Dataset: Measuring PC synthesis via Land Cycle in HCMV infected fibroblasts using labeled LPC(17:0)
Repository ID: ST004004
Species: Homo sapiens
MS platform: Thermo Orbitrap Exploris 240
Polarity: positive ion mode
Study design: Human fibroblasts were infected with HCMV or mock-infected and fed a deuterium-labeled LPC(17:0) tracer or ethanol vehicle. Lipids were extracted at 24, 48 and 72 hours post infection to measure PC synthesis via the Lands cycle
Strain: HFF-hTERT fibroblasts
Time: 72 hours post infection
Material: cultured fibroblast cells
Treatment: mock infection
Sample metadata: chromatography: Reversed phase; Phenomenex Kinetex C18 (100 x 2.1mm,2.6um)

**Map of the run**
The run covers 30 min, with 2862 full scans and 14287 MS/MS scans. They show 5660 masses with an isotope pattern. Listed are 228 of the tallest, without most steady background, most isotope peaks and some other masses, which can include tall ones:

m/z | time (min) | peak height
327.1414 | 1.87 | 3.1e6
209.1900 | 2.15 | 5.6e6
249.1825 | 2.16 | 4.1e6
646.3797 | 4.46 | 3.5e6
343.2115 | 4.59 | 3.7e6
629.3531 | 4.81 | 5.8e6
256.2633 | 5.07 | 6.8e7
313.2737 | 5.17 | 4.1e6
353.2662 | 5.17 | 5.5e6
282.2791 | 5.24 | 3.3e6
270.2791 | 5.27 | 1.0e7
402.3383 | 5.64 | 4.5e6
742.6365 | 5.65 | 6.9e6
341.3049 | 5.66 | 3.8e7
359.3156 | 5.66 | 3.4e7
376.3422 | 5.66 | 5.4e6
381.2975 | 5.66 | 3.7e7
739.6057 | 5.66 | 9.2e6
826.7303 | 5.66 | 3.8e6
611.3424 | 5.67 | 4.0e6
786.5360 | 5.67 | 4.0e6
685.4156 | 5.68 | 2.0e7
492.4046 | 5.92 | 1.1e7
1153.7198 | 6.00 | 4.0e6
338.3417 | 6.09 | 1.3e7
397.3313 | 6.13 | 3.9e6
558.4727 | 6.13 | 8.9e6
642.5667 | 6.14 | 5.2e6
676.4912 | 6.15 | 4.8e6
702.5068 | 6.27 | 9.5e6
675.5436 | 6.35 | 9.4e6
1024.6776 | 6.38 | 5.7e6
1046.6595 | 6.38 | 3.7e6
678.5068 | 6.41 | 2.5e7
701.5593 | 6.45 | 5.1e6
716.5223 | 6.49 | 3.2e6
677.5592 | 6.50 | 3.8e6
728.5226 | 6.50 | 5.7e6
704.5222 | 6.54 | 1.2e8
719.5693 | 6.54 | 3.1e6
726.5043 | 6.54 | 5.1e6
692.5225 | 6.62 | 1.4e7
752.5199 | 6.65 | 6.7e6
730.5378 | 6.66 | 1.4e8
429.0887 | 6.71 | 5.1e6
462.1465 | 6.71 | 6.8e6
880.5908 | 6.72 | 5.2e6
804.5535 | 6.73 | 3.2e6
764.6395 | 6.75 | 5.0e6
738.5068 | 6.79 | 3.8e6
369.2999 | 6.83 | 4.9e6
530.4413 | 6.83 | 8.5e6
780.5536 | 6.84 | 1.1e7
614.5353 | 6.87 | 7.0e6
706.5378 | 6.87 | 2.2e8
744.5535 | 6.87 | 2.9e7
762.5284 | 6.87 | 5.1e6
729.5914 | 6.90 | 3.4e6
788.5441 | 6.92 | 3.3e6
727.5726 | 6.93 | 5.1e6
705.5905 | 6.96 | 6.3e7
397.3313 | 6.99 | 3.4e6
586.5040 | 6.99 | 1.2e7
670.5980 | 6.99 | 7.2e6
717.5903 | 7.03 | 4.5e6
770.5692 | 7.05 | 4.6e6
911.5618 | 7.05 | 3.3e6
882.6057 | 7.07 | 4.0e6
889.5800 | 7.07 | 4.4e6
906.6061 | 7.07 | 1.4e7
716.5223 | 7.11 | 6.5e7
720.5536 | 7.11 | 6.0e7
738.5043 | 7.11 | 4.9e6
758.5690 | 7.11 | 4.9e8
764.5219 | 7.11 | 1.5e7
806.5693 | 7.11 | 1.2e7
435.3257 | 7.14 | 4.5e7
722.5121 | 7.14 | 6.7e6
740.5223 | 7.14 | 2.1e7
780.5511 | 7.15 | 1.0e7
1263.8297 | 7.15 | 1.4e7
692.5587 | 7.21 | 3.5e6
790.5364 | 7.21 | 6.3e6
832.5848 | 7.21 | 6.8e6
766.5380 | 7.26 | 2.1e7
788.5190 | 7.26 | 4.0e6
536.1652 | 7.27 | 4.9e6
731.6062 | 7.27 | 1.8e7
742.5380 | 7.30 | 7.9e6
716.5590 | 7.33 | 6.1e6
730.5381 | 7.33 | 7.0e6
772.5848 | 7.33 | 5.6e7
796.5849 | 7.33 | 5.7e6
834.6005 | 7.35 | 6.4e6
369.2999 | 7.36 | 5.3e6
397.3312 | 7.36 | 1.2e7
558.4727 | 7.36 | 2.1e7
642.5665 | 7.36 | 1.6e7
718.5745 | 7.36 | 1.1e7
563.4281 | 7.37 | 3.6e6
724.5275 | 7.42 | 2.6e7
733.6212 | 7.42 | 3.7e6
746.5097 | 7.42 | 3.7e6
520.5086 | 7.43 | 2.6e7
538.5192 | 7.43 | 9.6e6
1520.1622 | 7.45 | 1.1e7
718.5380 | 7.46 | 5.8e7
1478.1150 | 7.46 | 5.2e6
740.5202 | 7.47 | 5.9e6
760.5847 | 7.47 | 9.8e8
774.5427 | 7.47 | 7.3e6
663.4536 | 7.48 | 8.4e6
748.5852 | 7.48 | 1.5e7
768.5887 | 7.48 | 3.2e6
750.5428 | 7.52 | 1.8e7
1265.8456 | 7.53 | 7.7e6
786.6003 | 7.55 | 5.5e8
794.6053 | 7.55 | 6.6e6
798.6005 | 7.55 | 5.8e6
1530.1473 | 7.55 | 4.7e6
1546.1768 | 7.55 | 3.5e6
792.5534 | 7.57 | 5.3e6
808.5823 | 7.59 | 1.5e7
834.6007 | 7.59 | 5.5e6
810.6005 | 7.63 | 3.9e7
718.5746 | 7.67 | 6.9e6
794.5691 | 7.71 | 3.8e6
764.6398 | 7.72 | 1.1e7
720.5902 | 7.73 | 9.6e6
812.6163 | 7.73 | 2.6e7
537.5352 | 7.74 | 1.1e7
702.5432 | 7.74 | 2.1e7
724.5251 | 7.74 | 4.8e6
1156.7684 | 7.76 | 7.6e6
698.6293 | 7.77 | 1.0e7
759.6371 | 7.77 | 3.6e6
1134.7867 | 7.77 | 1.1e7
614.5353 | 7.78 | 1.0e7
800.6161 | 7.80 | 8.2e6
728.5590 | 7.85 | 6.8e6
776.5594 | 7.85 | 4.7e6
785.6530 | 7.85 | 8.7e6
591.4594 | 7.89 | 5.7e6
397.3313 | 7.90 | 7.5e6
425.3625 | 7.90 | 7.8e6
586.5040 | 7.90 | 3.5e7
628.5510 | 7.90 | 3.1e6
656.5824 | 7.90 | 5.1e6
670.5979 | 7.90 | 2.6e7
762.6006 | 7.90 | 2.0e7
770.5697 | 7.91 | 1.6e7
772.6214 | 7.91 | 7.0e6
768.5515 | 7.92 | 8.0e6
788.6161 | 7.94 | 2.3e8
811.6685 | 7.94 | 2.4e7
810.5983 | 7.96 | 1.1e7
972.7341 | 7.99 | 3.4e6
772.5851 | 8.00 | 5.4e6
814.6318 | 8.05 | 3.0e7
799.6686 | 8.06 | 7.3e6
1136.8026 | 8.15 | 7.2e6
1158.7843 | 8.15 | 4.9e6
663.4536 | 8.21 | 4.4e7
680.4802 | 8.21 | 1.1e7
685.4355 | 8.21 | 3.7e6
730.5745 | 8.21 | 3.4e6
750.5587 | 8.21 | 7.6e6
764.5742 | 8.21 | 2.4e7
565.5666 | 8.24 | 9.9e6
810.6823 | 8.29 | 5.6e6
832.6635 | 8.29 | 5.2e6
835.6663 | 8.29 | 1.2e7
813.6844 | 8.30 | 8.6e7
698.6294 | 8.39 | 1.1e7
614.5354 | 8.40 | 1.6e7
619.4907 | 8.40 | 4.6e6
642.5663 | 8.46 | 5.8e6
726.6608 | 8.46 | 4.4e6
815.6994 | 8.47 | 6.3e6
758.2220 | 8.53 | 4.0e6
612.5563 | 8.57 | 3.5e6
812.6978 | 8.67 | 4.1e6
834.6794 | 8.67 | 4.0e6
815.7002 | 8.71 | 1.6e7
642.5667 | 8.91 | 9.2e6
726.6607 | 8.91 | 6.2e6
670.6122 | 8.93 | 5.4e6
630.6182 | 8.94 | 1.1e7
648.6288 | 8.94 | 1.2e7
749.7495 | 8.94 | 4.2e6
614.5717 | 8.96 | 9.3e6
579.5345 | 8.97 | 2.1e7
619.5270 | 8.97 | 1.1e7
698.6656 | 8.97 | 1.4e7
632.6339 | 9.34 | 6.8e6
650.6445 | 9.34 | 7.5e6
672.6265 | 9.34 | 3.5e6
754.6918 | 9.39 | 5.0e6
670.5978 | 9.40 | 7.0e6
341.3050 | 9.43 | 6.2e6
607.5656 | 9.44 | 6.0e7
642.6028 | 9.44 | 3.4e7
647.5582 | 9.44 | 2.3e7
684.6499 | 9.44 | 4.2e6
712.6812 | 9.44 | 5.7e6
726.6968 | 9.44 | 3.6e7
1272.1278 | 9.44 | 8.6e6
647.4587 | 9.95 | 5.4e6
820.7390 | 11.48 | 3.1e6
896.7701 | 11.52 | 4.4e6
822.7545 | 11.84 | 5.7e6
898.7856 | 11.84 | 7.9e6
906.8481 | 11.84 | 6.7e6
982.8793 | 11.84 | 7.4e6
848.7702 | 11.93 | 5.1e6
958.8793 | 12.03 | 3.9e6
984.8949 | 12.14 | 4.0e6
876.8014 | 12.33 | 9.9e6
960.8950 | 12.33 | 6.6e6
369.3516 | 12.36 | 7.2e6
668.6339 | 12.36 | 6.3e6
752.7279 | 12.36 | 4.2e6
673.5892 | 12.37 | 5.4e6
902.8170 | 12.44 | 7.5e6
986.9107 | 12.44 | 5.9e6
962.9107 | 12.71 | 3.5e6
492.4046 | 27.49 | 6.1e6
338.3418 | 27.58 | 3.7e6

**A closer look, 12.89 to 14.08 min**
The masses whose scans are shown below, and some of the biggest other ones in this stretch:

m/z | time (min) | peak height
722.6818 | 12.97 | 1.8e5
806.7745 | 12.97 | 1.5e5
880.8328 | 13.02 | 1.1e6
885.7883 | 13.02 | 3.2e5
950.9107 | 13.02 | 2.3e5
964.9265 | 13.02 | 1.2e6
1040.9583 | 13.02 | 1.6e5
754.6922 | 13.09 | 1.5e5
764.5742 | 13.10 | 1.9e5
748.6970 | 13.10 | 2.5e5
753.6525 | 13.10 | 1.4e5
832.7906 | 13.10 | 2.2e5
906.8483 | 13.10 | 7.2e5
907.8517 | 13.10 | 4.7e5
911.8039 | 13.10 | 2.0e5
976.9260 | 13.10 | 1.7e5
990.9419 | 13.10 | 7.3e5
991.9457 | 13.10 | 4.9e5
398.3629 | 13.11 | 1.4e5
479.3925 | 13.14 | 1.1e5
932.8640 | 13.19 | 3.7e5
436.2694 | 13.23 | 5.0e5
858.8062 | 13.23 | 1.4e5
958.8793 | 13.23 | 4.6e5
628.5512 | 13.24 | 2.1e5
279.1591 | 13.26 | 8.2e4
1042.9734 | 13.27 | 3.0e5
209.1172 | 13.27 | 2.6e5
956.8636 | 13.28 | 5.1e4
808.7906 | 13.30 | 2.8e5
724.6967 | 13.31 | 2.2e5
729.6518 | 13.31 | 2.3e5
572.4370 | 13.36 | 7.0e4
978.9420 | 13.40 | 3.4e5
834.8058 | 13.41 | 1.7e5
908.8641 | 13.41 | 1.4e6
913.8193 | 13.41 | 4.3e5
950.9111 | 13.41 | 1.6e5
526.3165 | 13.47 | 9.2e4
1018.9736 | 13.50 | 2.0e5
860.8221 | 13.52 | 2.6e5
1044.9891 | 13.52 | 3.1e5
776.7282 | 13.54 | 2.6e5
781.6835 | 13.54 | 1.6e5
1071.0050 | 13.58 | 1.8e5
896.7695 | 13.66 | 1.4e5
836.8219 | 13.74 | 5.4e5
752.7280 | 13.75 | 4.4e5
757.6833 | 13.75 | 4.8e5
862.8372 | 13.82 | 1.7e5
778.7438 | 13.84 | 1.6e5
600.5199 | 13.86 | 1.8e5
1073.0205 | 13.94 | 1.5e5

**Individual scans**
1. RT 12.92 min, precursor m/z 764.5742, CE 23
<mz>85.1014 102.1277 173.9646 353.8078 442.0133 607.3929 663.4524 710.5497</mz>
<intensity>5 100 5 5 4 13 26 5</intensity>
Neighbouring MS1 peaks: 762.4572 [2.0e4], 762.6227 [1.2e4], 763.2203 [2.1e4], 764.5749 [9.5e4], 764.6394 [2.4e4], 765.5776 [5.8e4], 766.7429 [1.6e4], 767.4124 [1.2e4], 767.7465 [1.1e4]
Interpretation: No confident formula. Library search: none.

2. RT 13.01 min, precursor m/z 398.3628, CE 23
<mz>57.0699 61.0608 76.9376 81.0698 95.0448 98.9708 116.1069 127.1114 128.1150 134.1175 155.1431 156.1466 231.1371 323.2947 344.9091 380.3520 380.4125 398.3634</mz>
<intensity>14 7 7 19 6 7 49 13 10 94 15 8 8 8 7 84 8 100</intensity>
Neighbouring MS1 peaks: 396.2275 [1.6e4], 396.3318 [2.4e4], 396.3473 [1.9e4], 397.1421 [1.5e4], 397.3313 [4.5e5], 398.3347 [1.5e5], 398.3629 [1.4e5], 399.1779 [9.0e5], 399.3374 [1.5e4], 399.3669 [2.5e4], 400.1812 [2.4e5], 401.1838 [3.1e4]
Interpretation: A weak lead: FA 18:1 amide of diisopropanolamine, C24H47NO3, [M+H]+. Estimated probability 0.59. The spectrum may be mixed.
Peak assignments: 398.3634 = C24H48NO3+ precursor; 380.3520 = C24H46NO2+; 323.2947 = C21H39O2+; 155.1431 = C10H19O+; 134.1175 = C6H16NO2+; 127.1114 = C8H15O+; 116.1069 = C6H14NO+; 81.0698 = C6H9+; 57.0699 = C4H9+

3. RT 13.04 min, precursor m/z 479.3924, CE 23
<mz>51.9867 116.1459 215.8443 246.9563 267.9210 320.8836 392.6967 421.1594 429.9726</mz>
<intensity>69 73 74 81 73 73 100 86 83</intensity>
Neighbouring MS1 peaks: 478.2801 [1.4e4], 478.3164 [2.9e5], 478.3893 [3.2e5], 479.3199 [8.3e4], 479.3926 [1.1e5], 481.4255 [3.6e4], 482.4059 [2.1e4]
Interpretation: Ion formula probably C29H52NO4+. What was isolated is the M+1 isotope of that ion.

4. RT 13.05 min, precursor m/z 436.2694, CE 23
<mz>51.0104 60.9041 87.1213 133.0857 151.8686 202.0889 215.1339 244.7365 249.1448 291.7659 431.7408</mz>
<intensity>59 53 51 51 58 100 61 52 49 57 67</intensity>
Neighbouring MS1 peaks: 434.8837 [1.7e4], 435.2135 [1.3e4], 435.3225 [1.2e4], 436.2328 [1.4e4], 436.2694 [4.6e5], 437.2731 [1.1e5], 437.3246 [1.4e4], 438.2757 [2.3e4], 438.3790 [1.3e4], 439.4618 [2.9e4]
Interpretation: Ion formula probably C24H38NO6+. This scan alone may not settle the call. Much of the strong signal is not assigned to this ion.

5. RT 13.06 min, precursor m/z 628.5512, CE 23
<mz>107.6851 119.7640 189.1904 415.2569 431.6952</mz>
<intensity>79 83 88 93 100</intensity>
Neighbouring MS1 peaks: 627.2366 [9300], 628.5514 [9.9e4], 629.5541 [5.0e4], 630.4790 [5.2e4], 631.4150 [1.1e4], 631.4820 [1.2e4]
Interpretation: Ion formula probably C37H74NO6+. This scan alone may not settle the call. Much of the strong signal is not assigned to this ion.

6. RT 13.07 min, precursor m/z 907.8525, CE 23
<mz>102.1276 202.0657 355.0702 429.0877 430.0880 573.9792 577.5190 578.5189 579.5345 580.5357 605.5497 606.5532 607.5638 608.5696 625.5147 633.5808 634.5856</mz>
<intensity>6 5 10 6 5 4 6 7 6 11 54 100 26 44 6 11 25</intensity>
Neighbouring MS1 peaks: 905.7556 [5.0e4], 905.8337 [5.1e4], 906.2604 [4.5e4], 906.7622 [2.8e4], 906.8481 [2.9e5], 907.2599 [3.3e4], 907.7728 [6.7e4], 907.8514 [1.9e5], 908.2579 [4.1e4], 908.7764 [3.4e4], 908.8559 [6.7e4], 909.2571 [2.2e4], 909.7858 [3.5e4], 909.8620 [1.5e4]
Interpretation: Composition C57H112NO6+; not identified further. What was isolated is the M+1 isotope of that ion.

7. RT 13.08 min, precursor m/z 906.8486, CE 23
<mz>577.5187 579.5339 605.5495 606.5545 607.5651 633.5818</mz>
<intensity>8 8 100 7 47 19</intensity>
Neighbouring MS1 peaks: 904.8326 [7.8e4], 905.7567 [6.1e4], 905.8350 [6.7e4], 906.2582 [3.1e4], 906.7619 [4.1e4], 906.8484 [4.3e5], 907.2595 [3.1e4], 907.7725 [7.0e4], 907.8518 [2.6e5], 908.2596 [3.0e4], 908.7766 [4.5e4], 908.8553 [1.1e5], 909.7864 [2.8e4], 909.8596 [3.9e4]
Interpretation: Lipid: TG 54:1 (C57H108O6, [M+NH4]+).
Peak assignments: 633.5818 = C41H77O4+; 607.5651 = C39H75O4+; 605.5495 = C39H73O4+; 579.5339 = C37H71O4+; 577.5187 = C37H69O4+

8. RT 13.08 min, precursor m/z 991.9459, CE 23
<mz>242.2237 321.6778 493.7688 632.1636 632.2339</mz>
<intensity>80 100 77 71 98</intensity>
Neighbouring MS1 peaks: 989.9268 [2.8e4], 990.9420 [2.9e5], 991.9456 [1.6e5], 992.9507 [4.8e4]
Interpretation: Ion formula probably C63H124NO6+. What was isolated is the M+1 isotope of that ion.

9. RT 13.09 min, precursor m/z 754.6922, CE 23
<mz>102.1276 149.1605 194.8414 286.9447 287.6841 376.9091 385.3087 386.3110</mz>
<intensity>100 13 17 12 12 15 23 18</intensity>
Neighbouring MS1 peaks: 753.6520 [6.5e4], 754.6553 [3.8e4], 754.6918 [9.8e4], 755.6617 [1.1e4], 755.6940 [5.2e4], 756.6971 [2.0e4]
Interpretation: Ion formula probably C46H92NO6+.

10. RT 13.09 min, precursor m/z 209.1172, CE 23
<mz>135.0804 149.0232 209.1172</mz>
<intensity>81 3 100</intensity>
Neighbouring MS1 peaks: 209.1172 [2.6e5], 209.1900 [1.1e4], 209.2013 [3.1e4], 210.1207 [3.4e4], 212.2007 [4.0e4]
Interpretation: Ion C12H17O3+, likely [M+H]+ of C12H16O3; structure open. Estimated probability 0.77.
Peak assignments: 209.1172 = C12H17O3+ precursor; 135.0804 = C9H11O+

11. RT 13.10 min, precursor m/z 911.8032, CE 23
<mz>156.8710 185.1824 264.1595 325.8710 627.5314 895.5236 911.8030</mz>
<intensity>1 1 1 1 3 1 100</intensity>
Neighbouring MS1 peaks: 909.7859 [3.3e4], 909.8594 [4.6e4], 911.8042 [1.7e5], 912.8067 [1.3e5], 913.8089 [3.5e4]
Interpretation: Appears at about the same time as scan 7, and the two masses fit one molecule, C57H108O6, as [M+NH4]+ there and [M+Na]+ here. That would make the ion C57H108NaO6+.

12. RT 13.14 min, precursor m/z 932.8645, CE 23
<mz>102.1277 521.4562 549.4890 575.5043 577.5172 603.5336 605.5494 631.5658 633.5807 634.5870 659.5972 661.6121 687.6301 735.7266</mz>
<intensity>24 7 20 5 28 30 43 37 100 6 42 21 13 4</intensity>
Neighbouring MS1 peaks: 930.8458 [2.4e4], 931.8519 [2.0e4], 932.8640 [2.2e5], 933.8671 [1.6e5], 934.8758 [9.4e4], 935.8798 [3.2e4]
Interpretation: Composition C59H114NO6+; not identified further. Estimated probability 1.00. Class: Glycerolipids.
Peak assignments: 687.6301 = C45H83O4+; 661.6121 = C43H81O4+; 659.5972 = C43H79O4+; 633.5807 = C41H77O4+; 631.5658 = C41H75O4+; 605.5494 = C39H73O4+; 603.5336 = C39H71O4+; 577.5172 = C37H69O4+; 575.5043 = C37H67O4+; 549.4890 = C35H65O4+; 521.4562 = C33H61O4+

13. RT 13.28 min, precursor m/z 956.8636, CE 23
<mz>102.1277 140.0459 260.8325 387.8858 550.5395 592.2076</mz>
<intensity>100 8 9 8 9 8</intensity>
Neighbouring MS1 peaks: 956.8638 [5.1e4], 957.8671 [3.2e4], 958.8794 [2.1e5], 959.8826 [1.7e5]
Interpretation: Ion formula probably C61H114NO6+. Estimated probability 0.74.

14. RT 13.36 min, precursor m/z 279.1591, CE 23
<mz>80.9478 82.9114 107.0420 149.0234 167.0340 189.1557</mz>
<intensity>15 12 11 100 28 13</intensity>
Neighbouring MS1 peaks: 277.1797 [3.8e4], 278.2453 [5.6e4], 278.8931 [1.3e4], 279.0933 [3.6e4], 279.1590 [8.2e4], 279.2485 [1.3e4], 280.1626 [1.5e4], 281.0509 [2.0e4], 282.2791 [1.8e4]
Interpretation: Ion C16H23O4+, likely [M+H]+ of C16H22O4; structure open. Estimated probability 0.97. Class: Benzene and substituted derivatives.
Peak assignments: 167.0340 = C8H7O4+; 149.0234 = C8H5O3+

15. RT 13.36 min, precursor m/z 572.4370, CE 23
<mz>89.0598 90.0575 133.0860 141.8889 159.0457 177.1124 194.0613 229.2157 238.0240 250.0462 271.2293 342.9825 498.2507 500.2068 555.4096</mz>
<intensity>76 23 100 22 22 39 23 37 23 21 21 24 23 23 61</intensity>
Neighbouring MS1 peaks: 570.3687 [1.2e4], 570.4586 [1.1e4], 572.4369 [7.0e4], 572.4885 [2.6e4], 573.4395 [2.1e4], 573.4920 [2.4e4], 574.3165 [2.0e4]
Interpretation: Ion formula probably C28H62NO10+. Estimated probability 0.59.
Peak assignments: 555.4096 = C28H59O10+; 271.2293 = C19H29N+•; 229.2157 = C14H29O2+; 177.1124 = C8H17O4+; 133.0860 = C6H13O3+; 89.0598 = C4H9O2+

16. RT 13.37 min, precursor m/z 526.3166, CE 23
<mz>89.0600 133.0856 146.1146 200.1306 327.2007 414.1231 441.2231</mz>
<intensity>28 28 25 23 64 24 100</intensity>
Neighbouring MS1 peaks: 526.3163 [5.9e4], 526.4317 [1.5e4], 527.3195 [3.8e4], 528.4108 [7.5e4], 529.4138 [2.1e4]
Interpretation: No confident formula. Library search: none.

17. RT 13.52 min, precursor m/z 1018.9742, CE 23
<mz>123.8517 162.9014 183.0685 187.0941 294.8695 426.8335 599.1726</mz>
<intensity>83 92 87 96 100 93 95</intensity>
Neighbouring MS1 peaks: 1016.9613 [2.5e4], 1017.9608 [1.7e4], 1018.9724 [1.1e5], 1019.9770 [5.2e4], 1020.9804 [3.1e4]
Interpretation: Ion formula probably C65H128NO6+. This scan alone may not settle the call. Much of the strong signal is not assigned to this ion.

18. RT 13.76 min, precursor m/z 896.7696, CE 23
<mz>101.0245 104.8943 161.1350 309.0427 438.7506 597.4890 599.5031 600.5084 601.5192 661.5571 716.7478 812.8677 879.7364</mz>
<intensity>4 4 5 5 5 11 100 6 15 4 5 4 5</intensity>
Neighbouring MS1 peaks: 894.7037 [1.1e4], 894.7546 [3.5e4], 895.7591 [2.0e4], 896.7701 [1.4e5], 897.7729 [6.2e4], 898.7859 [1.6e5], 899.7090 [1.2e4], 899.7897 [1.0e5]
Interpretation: Composition C55H103NNaO6+; not identified further. This ion alone may not settle the call. Estimated probability 0.97.
Peak assignments: 601.5192 = C39H69O4+; 599.5031 = C39H67O4+

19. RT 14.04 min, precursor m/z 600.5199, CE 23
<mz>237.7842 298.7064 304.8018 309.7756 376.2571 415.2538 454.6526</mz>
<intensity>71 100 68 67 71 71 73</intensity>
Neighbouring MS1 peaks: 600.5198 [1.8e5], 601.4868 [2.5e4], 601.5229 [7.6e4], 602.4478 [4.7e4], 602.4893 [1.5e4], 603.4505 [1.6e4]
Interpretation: Reads as inorganic or metal-containing ion. Estimated probability 0.65.

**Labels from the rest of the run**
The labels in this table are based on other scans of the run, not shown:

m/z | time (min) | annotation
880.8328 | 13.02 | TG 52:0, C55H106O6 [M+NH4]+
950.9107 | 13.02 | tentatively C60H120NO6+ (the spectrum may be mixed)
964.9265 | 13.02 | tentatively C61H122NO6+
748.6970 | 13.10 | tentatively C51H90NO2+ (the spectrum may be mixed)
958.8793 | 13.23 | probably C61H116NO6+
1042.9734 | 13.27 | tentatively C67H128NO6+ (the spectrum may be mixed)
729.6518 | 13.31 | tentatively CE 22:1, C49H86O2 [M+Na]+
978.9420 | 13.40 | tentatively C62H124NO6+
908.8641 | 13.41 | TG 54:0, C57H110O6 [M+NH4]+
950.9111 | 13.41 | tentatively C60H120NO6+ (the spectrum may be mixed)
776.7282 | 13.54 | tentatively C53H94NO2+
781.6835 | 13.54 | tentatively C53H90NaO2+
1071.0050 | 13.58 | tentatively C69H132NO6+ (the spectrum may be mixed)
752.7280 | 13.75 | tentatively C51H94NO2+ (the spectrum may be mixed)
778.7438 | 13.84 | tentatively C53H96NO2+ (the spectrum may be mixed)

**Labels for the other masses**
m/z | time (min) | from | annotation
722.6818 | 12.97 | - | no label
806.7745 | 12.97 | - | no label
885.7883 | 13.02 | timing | probably [M+Na]+ of the molecule that gives 880.8328 (TG 52:0)
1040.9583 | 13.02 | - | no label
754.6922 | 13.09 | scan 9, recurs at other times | tentatively C46H92NO6+ (perhaps background, or a peak's tail)
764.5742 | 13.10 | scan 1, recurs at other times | no label (perhaps background, or a peak's tail)
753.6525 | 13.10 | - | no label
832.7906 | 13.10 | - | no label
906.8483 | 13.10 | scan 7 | TG 54:1, C57H108O6 [M+NH4]+
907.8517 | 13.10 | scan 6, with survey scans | probably an isotope peak of 906.8483
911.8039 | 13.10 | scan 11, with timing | probably [M+Na]+ of the molecule that gives 906.8483 (TG 54:1)
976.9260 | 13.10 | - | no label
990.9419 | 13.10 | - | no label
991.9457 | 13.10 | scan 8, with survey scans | probably an isotope peak of 990.9419
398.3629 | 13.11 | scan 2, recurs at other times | tentatively FA 18:1 amide of diisopropanolamine, C24H47NO3 [M+H]+ (the spectrum may be mixed), usually a lab contaminant (perhaps background, or a peak's tail)
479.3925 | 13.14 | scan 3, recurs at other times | perhaps an isotope peak of C29H52NO4+ (perhaps background, or a peak's tail)
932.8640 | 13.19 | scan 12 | C59H114NO6+
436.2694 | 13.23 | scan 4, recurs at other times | tentatively C24H38NO6+ (the spectrum may be mixed) (perhaps background, or a peak's tail)
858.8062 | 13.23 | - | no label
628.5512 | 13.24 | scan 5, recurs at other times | tentatively C37H74NO6+ (the spectrum may be mixed) (perhaps background, or a peak's tail)
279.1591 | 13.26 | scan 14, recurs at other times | probably C16H22O4 [M+H]+ (perhaps background, or a peak's tail)
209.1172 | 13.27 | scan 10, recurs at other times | probably C12H16O3 [M+H]+ (perhaps background, or a peak's tail)
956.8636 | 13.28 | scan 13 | tentatively C61H114NO6+
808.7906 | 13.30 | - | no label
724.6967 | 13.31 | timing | probably [M+NH4]+ of the molecule that gives 729.6518 (tentatively CE 22:1)
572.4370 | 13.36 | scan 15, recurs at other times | tentatively C28H62NO10+ (perhaps background, or a peak's tail)
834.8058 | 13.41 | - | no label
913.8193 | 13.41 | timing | probably [M+Na]+ of the molecule that gives 908.8641 (TG 54:0)
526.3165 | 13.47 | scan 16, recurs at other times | no label (perhaps background, or a peak's tail)
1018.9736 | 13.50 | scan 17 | tentatively C65H128NO6+ (the spectrum may be mixed)
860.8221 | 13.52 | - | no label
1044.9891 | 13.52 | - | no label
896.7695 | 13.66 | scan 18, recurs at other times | probably C55H103NNaO6+ (perhaps background, or a peak's tail)
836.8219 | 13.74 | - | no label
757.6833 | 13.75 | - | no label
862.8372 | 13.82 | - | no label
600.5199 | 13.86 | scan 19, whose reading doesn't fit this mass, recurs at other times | no label (perhaps background, or a peak's tail)
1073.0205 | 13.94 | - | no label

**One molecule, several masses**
- At 13.02 min, 2 masses probably come from one molecule, TG 52:0 (C55H106O6): 880.8328 [M+NH4]+ and 885.7883 [M+Na]+.
- At 13.10 min, 2 masses probably come from one molecule, TG 54:1 (C57H108O6): 906.8483 [M+NH4]+ and 911.8039 [M+Na]+.
- At 13.31 min, 2 masses probably come from one molecule, tentatively CE 22:1 (C49H86O2): 729.6518 [M+Na]+ and 724.6967 [M+NH4]+.
- At 13.41 min, 2 masses probably come from one molecule, TG 54:0 (C57H110O6): 908.8641 [M+NH4]+ and 913.8193 [M+Na]+.